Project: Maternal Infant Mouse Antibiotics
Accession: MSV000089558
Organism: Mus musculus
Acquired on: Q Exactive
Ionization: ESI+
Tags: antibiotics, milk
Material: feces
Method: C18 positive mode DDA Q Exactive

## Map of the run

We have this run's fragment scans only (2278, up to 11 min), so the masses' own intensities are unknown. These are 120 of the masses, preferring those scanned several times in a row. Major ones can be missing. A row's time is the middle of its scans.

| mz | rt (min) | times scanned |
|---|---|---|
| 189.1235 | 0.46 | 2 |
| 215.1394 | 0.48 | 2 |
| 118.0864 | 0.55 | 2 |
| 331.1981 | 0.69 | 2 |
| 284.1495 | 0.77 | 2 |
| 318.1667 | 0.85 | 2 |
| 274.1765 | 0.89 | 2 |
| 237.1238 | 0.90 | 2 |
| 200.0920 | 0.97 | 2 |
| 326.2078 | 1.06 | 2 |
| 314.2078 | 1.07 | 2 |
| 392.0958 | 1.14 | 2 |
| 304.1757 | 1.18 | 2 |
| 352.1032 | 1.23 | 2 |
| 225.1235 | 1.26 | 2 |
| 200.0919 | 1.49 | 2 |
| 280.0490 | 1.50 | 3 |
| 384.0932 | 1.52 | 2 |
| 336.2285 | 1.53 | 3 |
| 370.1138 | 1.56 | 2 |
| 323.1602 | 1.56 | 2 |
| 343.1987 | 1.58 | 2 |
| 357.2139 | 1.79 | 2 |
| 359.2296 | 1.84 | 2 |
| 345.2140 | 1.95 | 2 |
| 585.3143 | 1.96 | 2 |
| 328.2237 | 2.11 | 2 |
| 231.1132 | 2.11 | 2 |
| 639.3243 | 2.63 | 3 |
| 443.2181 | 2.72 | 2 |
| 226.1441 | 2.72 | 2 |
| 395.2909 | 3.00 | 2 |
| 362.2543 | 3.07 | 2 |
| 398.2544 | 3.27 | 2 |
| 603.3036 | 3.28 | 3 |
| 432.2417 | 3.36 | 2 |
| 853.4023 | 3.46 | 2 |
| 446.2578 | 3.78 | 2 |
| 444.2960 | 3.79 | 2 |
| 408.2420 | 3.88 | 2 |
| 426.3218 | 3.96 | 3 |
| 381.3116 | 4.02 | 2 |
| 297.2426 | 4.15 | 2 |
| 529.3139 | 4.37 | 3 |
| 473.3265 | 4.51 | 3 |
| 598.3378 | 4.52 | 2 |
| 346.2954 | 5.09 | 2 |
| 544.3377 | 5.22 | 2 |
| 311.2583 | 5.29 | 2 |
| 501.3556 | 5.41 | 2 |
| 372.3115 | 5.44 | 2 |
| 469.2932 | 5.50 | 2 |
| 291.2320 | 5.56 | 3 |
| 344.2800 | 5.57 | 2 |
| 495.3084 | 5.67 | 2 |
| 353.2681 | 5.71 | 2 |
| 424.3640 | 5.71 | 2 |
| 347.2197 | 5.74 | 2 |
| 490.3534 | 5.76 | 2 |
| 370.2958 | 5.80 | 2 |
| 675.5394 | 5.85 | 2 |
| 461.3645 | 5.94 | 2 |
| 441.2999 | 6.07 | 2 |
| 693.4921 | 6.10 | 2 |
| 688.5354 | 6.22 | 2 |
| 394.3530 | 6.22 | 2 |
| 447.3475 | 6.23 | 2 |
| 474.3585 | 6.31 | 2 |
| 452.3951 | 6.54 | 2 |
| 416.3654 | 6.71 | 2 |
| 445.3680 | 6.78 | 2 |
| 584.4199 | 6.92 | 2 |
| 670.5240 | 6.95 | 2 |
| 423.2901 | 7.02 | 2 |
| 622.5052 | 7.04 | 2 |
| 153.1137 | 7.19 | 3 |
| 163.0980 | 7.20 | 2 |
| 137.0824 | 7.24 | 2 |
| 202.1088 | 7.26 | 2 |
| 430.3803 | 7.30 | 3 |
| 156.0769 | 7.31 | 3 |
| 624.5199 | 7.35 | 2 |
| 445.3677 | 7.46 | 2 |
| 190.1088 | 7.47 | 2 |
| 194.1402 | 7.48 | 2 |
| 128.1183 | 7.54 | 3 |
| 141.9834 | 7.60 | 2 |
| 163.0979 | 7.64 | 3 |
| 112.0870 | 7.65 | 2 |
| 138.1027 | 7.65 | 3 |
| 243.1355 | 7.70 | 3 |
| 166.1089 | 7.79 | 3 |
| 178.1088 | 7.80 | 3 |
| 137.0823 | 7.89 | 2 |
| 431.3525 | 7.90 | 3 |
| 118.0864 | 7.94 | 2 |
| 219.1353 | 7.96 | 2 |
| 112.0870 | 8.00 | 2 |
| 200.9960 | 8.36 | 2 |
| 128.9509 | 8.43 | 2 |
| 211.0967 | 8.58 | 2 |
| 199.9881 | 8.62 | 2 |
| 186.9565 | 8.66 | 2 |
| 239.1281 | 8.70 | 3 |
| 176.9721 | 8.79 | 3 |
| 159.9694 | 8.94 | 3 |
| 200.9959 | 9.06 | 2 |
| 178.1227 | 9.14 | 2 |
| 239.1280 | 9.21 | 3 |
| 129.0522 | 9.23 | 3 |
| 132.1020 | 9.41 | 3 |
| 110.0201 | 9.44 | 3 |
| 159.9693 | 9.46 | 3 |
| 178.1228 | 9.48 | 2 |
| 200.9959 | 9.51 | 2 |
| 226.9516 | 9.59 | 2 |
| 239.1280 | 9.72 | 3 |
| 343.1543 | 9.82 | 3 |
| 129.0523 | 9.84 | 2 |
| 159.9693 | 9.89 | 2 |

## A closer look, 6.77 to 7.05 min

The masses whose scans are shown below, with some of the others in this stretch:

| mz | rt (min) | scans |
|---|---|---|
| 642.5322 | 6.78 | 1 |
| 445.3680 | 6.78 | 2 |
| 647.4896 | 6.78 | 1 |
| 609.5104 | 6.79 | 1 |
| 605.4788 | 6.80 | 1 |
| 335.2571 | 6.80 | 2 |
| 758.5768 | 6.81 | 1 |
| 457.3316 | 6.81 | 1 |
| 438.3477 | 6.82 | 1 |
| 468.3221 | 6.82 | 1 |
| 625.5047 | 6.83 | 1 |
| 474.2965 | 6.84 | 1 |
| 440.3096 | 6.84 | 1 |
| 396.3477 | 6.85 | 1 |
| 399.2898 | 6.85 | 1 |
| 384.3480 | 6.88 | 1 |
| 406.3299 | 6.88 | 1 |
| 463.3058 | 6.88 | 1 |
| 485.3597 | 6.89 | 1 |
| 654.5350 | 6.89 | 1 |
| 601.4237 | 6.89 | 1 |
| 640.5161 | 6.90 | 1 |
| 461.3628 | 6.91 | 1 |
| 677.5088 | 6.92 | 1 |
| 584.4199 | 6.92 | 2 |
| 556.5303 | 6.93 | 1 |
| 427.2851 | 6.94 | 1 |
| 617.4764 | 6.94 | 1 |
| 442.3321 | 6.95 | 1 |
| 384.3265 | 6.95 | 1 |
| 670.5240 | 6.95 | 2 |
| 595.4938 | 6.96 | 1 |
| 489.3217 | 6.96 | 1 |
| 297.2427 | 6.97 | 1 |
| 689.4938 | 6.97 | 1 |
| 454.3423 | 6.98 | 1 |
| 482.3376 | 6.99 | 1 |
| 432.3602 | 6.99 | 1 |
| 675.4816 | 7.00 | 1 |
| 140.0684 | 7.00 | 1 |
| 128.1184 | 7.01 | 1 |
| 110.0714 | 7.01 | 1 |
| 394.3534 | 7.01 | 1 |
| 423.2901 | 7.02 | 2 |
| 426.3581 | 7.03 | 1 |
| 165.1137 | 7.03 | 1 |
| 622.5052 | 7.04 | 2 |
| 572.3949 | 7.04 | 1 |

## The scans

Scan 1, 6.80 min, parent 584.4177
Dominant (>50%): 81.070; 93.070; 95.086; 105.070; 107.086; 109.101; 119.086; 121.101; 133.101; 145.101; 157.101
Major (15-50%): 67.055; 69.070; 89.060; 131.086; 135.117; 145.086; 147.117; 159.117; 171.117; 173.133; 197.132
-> Small ions: 173.133 C13H17+, 171.117 C13H15+, 159.117 C12H15+, 157.101 C12H13+, 147.117 C11H15+, 145.101 C11H13+, 145.086 C7H13O3+, 135.117 C10H15+, 133.101 C10H13+, 131.086 C10H11+, 119.086 C9H11+, 109.101 C8H13+, 107.086 C8H11+, 105.070 C8H9+, 95.086 C7H11+, 93.070 C7H9+, 89.060 C4H9O2+, 81.070 C6H9+, 69.070 C5H9+, 67.055 C5H7+. Commonly read as 89.060 (polyethylene glycol unit), though other structures fit. Formula candidates: C32H58NO8+, score 0.25.

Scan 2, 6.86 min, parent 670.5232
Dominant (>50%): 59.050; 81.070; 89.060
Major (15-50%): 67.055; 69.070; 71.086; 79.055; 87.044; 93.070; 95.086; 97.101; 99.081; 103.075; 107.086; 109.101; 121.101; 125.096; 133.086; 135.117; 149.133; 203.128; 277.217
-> Small ions: 149.133 C11H17+, 135.117 C10H15+, 133.086 C6H13O3+, 125.096 C8H13O+, 109.101 C8H13+, 107.086 C8H11+, 103.075 C5H11O2+, 99.081 C6H11O+, 97.101 C7H13+, 95.086 C7H11+, 93.070 C7H9+, 89.060 C4H9O2+, 87.044 C4H7O2+, 81.070 C6H9+, 79.055 C6H7+, 71.086 C5H11+, 69.070 C5H9+, 67.055 C5H7+, 59.050 C3H7O+. Commonly read as 133.086 (polyethylene glycol unit), 89.060 (polyethylene glycol unit), though other structures fit.

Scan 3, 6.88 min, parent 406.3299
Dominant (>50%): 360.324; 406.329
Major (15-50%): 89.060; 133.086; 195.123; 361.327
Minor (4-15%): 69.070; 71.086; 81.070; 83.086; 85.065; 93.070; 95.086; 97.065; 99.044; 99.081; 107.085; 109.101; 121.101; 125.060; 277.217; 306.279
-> Ion formula probably C23H45NNaO3+. (p = 0.59).
Fragment ions:
- 69.070 C5H9+
- 71.086 C5H11+
- 81.070 C6H9+
- 83.086 C6H11+
- 85.065 C5H9O+
- 93.070 C7H9+
- 95.086 C7H11+
- 97.065 C6H9O+
- 99.044 C5H7O2+
- 99.081 C6H11O+
- 107.085 C8H11+
- 109.101 C8H13+
- 125.060 C7H9O2+
- 306.279 C20H36NO+
- 360.324 C22H43NNaO+ (loss of CH2O2)
- 406.329 C23H45NNaO3+ precursor

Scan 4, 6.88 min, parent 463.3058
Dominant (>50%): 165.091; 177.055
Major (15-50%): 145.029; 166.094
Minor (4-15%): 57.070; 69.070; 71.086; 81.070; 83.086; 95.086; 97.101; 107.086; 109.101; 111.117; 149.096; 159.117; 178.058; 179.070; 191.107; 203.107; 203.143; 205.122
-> Ion formula probably C27H43O6+. This spectrum alone may not be enough to confirm it. (p = 0.67).
Fragment ions:
- 57.070 C4H9+
- 69.070 C5H9+
- 71.086 C5H11+
- 81.070 C6H9+
- 83.086 C6H11+
- 95.086 C7H11+
- 97.101 C7H13+
- 107.086 C8H11+
- 109.101 C8H13+
- 111.117 C8H15+
- 145.029 C9H5O2+
- 149.096 C10H13O+
- 159.117 C12H15+
- 165.091 C10H13O2+
- 177.055 C10H9O3+
- 179.070 C10H11O3+
- 191.107 C12H15O2+
- 203.107 C13H15O2+
- 203.143 C14H19O+
- 205.122 C13H17O2+

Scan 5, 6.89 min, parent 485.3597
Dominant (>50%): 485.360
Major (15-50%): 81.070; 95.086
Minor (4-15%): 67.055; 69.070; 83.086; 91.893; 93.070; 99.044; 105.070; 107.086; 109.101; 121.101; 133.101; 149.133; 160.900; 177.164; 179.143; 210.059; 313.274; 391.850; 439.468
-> Ion formula probably C29H50NaO4+. This ion alone may not settle the call. (p = 0.70).
Fragment ions:
- 67.055 C5H7+
- 69.070 C5H9+
- 81.070 C6H9+
- 83.086 C6H11+
- 93.070 C7H9+
- 95.086 C7H11+
- 99.044 C5H7O2+
- 105.070 C8H9+
- 107.086 C8H11+
- 109.101 C8H13+
- 133.101 C10H13+
- 149.133 C11H17+
- 177.164 C13H21+
- 179.143 C12H19O+
- 313.274 C19H37O3+ (loss of C10H13NaO)
- 485.360 C29H50NaO4+ precursor

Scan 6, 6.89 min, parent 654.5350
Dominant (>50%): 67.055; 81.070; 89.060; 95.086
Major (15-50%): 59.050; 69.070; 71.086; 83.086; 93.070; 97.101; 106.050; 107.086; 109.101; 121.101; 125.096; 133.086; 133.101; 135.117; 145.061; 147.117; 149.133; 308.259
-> Small ions: 149.133 C11H17+, 147.117 C11H15+, 145.061 C5H9N2O3+, 135.117 C10H15+, 133.101 C10H13+, 133.086 C6H13O3+, 125.096 C8H13O+, 109.101 C8H13+, 107.086 C8H11+, 106.050 C3H8NO3+, 97.101 C7H13+, 95.086 C7H11+, 93.070 C7H9+, 89.060 C4H9O2+, 83.086 C6H11+, 81.070 C6H9+, 71.086 C5H11+, 69.070 C5H9+, 67.055 C5H7+, 59.050 C3H7O+. Commonly read as 133.086 (polyethylene glycol unit), 89.060 (polyethylene glycol unit), though other structures fit.

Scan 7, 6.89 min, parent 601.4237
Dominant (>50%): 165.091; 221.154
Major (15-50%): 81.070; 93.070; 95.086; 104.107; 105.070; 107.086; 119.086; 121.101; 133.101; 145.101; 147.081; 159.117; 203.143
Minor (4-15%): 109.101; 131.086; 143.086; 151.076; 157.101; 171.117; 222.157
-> Ion formula C40H57O4+; adduct and structure open. (p = 1.00).
Fragment ions:
- 81.070 C6H9+
- 93.070 C7H9+
- 95.086 C7H11+
- 105.070 C8H9+
- 107.086 C8H11+
- 109.101 C8H13+
- 119.086 C9H11+
- 131.086 C10H11+
- 133.101 C10H13+
- 143.086 C11H11+
- 145.101 C11H13+
- 147.081 C10H11O+
- 151.076 C9H11O2+
- 157.101 C12H13+
- 159.117 C12H15+
- 165.091 C10H13O2+
- 171.117 C13H15+
- 203.143 C14H19O+
- 221.154 C14H21O2+

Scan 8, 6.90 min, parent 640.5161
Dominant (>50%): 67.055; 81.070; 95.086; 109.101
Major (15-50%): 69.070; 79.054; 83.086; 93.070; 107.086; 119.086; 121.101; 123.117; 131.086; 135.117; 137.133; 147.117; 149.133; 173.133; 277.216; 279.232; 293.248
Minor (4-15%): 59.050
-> Formula candidates: C37H70NO7+, score 0.83. If C37H70NO7+: fragment formulas: 293.248 C19H33O2+, 279.232 C18H31O2+, 277.216 C18H29O2+, 173.133 C13H17+, 149.133 C11H17+, 147.117 C11H15+, 137.133 C10H17+, 135.117 C10H15+, 131.086 C10H11+, 123.117 C9H15+, 119.086 C9H11+, 109.101 C8H13+, 107.086 C8H11+, 95.086 C7H11+, 93.070 C7H9+, 83.086 C6H11+, 81.070 C6H9+, 79.054 C6H7+, 69.070 C5H9+, 67.055 C5H7+, 59.050 C3H7O+.

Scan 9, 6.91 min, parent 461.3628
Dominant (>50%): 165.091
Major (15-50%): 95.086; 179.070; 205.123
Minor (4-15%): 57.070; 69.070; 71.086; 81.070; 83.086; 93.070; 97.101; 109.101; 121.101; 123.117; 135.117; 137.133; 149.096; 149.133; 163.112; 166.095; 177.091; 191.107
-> Ion formula C29H49O4+; adduct and structure open. (p = 1.00).
Fragment ions:
- 57.070 C4H9+
- 69.070 C5H9+
- 71.086 C5H11+
- 81.070 C6H9+
- 83.086 C6H11+
- 93.070 C7H9+
- 95.086 C7H11+
- 97.101 C7H13+
- 109.101 C8H13+
- 123.117 C9H15+
- 135.117 C10H15+
- 137.133 C10H17+
- 149.096 C10H13O+
- 149.133 C11H17+
- 163.112 C11H15O+
- 165.091 C10H13O2+
- 177.091 C11H13O2+
- 179.070 C10H11O3+
- 191.107 C12H15O2+
- 205.123 C13H17O2+

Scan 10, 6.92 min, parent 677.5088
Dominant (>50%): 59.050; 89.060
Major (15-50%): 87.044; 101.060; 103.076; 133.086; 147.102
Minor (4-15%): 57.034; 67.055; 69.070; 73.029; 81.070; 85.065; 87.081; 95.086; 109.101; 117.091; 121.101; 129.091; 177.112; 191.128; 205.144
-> Likely formula C37H70N2O7 ([M+Na]+, ion C37H70N2NaO7+). This ion alone may not settle the call. (p = 0.78).
Fragment ions:
- 57.034 C3H5O+
- 59.050 C3H7O+
- 67.055 C5H7+
- 69.070 C5H9+
- 73.029 C3H5O2+
- 81.070 C6H9+
- 85.065 C5H9O+
- 87.044 C4H7O2+
- 87.081 C5H11O+
- 95.086 C7H11+
- 101.060 C5H9O2+
- 103.076 C5H11O2+
- 109.101 C8H13+
- 117.091 C6H13O2+
- 129.091 C7H13O2+
- 147.102 C7H15O3+
- 191.128 C9H19O4+
- 205.144 C10H21O4+

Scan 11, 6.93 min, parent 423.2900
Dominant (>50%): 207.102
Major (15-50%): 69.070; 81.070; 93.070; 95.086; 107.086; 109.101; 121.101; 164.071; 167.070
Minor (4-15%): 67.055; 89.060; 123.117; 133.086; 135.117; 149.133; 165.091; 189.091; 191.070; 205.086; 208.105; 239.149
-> Ion formula probably C28H39O3+. (p = 0.54).
Fragment ions:
- 67.055 C5H7+
- 69.070 C5H9+
- 81.070 C6H9+
- 93.070 C7H9+
- 95.086 C7H11+
- 107.086 C8H11+
- 109.101 C8H13+
- 123.117 C9H15+
- 135.117 C10H15+
- 149.133 C11H17+
- 165.091 C10H13O2+
- 167.070 C9H11O3+
- 189.091 C12H13O2+
- 191.070 C11H11O3+
- 205.086 C12H13O3+
- 207.102 C12H15O3+

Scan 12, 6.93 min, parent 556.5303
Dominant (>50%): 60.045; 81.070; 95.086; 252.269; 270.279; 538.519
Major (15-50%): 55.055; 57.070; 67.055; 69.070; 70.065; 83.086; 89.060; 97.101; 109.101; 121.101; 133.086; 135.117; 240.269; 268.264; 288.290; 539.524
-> Likely formula C34H69NO4 ([M+H]+, ion C34H70NO4+). (p = 0.96).
Fragment ions:
- 55.055 C4H7+
- 57.070 C4H9+
- 60.045 C2H6NO+
- 67.055 C5H7+
- 69.070 C5H9+
- 70.065 C4H8N+
- 81.070 C6H9+
- 83.086 C6H11+
- 95.086 C7H11+
- 97.101 C7H13+
- 109.101 C8H13+
- 135.117 C10H15+
- 240.269 C16H34N+
- 252.269 C17H34N+
- 268.264 C17H34NO+
- 270.279 C17H36NO+
- 288.290 C17H38NO2+
- 538.519 C34H68NO3+ (loss of H2O)

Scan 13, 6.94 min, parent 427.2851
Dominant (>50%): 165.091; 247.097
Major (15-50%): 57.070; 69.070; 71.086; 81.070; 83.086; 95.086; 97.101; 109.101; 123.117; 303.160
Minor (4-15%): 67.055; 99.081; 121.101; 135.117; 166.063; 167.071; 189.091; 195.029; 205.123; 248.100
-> The ion is best explained as C27H39O4+.
Fragment ions:
- 57.070 C4H9+
- 67.055 C5H7+
- 69.070 C5H9+
- 71.086 C5H11+
- 81.070 C6H9+
- 83.086 C6H11+
- 95.086 C7H11+
- 97.101 C7H13+
- 99.081 C6H11O+
- 109.101 C8H13+
- 123.117 C9H15+
- 135.117 C10H15+
- 165.091 C10H13O2+
- 166.063 C9H10O3+•
- 167.071 C9H11O3+
- 189.091 C12H13O2+
- 205.123 C13H17O2+
- 247.097 C14H15O4+ (loss of C13H24)
- 303.160 C18H23O4+ (loss of C9H16)

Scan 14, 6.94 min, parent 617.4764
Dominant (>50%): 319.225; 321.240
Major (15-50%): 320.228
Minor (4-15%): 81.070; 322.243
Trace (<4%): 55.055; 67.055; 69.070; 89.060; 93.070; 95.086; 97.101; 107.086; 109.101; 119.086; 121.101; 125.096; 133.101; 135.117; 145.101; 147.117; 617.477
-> Likely formula C36H66O6 ([M+Na]+, ion C36H66NaO6+). (p = 0.75).
Fragment ions:
- 81.070 C6H9+
- 319.225 C18H32NaO3+
- 321.240 C18H34NaO3+
- 617.477 C36H66NaO6+ precursor

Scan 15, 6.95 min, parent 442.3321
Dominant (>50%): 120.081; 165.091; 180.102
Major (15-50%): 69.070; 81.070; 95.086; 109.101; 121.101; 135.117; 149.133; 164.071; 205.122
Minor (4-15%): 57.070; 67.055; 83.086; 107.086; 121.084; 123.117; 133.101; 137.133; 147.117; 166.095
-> Likely formula C28H43NO3 ([M+H]+, ion C28H44NO3+). (p = 0.95).
Fragment ions:
- 57.070 C4H9+
- 67.055 C5H7+
- 69.070 C5H9+
- 81.070 C6H9+
- 83.086 C6H11+
- 95.086 C7H11+
- 107.086 C8H11+
- 109.101 C8H13+
- 120.081 C8H10N+
- 123.117 C9H15+
- 133.101 C10H13+
- 135.117 C10H15+
- 137.133 C10H17+
- 147.117 C11H15+
- 149.133 C11H17+
- 164.071 C9H10NO2+
- 165.091 C10H13O2+
- 180.102 C10H14NO2+
- 205.122 C13H17O2+

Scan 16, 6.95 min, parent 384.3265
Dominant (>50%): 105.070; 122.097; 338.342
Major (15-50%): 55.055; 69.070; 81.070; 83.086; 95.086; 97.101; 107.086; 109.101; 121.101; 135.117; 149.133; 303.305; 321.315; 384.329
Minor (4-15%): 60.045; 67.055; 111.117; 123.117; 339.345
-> Tentatively the lipid FA 18:2 amide of phenethylamine (C26H41NO, [M+H]+). (p = 0.56).
Fragment ions:
- 55.055 C4H7+
- 60.045 C2H6NO+
- 67.055 C5H7+
- 69.070 C5H9+
- 81.070 C6H9+
- 83.086 C6H11+
- 95.086 C7H11+
- 97.101 C7H13+
- 105.070 C8H9+
- 107.086 C8H11+
- 109.101 C8H13+
- 111.117 C8H15+
- 122.097 C8H12N+
- 123.117 C9H15+
- 135.117 C10H15+
- 149.133 C11H17+
- 303.305 C22H39+ (loss of C4H3NO)
- 384.329 C26H42NO+ precursor

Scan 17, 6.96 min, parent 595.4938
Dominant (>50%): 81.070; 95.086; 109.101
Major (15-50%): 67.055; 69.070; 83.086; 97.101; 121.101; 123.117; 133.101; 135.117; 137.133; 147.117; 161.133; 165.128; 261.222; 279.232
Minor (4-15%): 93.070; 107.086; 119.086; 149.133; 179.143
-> Comes out with scan 14, and the two masses fit one molecule, C36H66O6, as [M+Na]+ there and [M+H]+ here. The ion is then C36H67O6+.
Fragment ions:
- 67.055 C5H7+
- 69.070 C5H9+
- 81.070 C6H9+
- 83.086 C6H11+
- 93.070 C7H9+
- 95.086 C7H11+
- 97.101 C7H13+
- 107.086 C8H11+
- 109.101 C8H13+
- 119.086 C9H11+
- 123.117 C9H15+
- 133.101 C10H13+
- 135.117 C10H15+
- 137.133 C10H17+
- 147.117 C11H15+
- 149.133 C11H17+
- 161.133 C12H17+
- 165.128 C11H17O+
- 179.143 C12H19O+
- 261.222 C18H29O+
- 279.232 C18H31O2+

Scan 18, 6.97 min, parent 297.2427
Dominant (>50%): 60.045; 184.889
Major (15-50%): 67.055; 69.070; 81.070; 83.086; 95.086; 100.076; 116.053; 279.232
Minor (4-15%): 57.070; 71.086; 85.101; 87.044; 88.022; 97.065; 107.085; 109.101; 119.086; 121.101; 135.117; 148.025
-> Ion formula C18H33O3+; adduct and structure open. (p = 0.99).
Fragment ions:
- 57.070 C4H9+
- 67.055 C5H7+
- 69.070 C5H9+
- 71.086 C5H11+
- 81.070 C6H9+
- 83.086 C6H11+
- 85.101 C6H13+
- 87.044 C4H7O2+
- 95.086 C7H11+
- 97.065 C6H9O+
- 107.085 C8H11+ (loss of C10H22O3)
- 109.101 C8H13+ (loss of C10H20O3)
- 119.086 C9H11+
- 135.117 C10H15+ (loss of C8H18O3)
- 279.232 C18H31O2+ (loss of H2O)

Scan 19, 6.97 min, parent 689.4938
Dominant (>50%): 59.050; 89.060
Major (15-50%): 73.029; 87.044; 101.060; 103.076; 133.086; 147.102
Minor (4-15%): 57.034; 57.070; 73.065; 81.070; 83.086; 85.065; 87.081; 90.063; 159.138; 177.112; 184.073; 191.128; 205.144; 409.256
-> Ion formula probably C39H70NaO8+. (p = 0.50).
Fragment ions:
- 57.034 C3H5O+
- 57.070 C4H9+
- 59.050 C3H7O+
- 73.029 C3H5O2+
- 73.065 C4H9O+
- 81.070 C6H9+
- 83.086 C6H11+
- 85.065 C5H9O+
- 87.044 C4H7O2+
- 87.081 C5H11O+
- 101.060 C5H9O2+
- 103.076 C5H11O2+
- 147.102 C7H15O3+
- 159.138 C9H19O2+
- 191.128 C9H19O4+
- 205.144 C10H21O4+
- 409.256 C21H38NaO6+

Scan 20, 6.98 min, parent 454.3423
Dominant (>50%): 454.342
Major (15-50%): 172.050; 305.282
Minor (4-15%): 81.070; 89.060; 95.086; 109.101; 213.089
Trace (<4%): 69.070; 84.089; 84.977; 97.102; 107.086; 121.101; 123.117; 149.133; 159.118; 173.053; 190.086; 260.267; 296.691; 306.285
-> Small ions: 159.118 C12H15+, 149.133 C11H17+, 123.117 C9H15+, 109.101 C8H13+, 107.086 C8H11+, 97.102 C7H13+, 95.086 C7H11+, 89.060 C4H9O2+, 81.070 C6H9+, 69.070 C5H9+. Commonly read as 89.060 (polyethylene glycol unit), though other structures fit.

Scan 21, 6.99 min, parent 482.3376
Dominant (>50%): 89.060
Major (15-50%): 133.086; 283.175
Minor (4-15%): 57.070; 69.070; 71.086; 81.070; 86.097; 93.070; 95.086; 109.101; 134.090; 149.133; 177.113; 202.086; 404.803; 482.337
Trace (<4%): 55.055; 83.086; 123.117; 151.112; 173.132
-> Small ions: 133.086 C6H13O3+, 109.101 C8H13+, 95.086 C7H11+, 93.070 C7H9+, 89.060 C4H9O2+, 86.097 C5H12N+, 81.070 C6H9+, 69.070 C5H9+, 57.070 C4H9+. Commonly read as 133.086 (polyethylene glycol unit), 89.060 (polyethylene glycol unit), though other structures fit.

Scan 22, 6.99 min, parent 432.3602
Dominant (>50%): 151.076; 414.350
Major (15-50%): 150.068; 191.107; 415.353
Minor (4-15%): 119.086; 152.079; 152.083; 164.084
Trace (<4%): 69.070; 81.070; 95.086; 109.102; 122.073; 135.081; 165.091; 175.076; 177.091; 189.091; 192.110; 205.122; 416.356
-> Neutral losses: H2O to 414.350. Small ions: 151.076 C9H11O2+, 119.086 C9H11+.

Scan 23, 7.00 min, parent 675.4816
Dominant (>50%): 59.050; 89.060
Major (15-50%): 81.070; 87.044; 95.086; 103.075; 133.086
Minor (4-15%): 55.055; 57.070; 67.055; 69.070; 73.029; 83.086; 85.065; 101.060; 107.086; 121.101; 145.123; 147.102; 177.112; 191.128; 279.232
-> Small ions: 147.102 C7H15O3+, 145.123 C8H17O2+, 133.086 C6H13O3+, 107.086 C8H11+, 103.075 C5H11O2+, 101.060 C5H9O2+, 95.086 C7H11+, 89.060 C4H9O2+, 87.044 C4H7O2+, 85.065 C5H9O+, 83.086 C6H11+, 81.070 C6H9+, 73.029 C3H5O2+, 69.070 C5H9+, 67.055 C5H7+, 59.050 C3H7O+, 57.070 C4H9+. Commonly read as 133.086 (polyethylene glycol unit), 89.060 (polyethylene glycol unit), though other structures fit. Formula candidates: C38H68NaO8+, score 0.37.

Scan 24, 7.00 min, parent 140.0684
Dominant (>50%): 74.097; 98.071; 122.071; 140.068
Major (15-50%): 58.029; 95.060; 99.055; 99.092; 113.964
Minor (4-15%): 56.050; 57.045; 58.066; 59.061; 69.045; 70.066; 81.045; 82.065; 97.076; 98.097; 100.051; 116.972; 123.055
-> Ion formula C5H11NNaO2+; adduct and structure open. This ion alone may not settle the call.

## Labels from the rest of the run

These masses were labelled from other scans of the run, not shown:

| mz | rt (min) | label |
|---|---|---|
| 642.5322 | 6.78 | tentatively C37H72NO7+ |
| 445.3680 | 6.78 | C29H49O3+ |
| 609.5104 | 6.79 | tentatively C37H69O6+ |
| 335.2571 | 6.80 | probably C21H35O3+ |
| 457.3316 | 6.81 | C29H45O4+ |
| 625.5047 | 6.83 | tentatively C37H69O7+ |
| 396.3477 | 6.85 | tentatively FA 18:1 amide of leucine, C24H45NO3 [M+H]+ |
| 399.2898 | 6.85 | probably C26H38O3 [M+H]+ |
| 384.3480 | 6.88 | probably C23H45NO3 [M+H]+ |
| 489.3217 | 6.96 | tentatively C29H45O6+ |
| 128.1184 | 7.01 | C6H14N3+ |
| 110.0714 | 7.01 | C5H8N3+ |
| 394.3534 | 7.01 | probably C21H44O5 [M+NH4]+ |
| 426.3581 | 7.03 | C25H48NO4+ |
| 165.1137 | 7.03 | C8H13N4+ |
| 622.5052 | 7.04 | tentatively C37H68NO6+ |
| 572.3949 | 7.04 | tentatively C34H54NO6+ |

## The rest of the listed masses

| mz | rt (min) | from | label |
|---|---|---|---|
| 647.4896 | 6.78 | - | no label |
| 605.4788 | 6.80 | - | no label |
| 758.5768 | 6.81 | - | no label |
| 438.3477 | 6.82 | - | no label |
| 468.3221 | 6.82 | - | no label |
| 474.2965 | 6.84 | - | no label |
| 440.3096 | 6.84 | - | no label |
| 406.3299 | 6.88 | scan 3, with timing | probably [M+Na]+ of the molecule that gives 384.3480 (C23H45NO3) |
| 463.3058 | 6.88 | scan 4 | tentatively C27H43O6+ |
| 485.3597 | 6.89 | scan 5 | tentatively C29H50NaO4+ |
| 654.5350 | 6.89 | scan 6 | no label |
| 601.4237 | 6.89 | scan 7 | C40H57O4+ |
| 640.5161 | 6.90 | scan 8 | no label |
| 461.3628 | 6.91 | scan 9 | C29H49O4+ |
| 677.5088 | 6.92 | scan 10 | probably C37H70N2O7 [M+Na]+ |
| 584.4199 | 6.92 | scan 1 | no label |
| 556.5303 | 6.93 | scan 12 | probably C34H69NO4 [M+H]+ |
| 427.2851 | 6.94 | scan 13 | C27H39O4+ |
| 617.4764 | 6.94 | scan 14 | probably C36H66O6 [M+Na]+ |
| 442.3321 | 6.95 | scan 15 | probably C28H43NO3 [M+H]+ |
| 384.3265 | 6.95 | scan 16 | tentatively FA 18:2 amide of phenethylamine, C26H41NO [M+H]+ |
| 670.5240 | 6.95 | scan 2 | no label |
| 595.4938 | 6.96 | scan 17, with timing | probably [M+H]+ of the molecule that gives 617.4764 (C36H66O6) |
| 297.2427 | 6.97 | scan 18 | C18H33O3+ |
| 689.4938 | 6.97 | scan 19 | tentatively C39H70NaO8+ |
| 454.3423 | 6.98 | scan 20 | no label |
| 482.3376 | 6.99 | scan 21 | no label |
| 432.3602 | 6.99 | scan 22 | no label |
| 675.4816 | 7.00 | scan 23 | no label |
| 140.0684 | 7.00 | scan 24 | probably C5H11NNaO2+ |
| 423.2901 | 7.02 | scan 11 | tentatively C28H39O3+ |

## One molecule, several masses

- At 6.88 min, 2 masses probably come from one molecule, C23H45NO3: 384.3480 [M+H]+ and 406.3299 [M+Na]+.
- At 6.94 min, 2 masses probably come from one molecule, C36H66O6: 617.4764 [M+Na]+ and 595.4938 [M+H]+.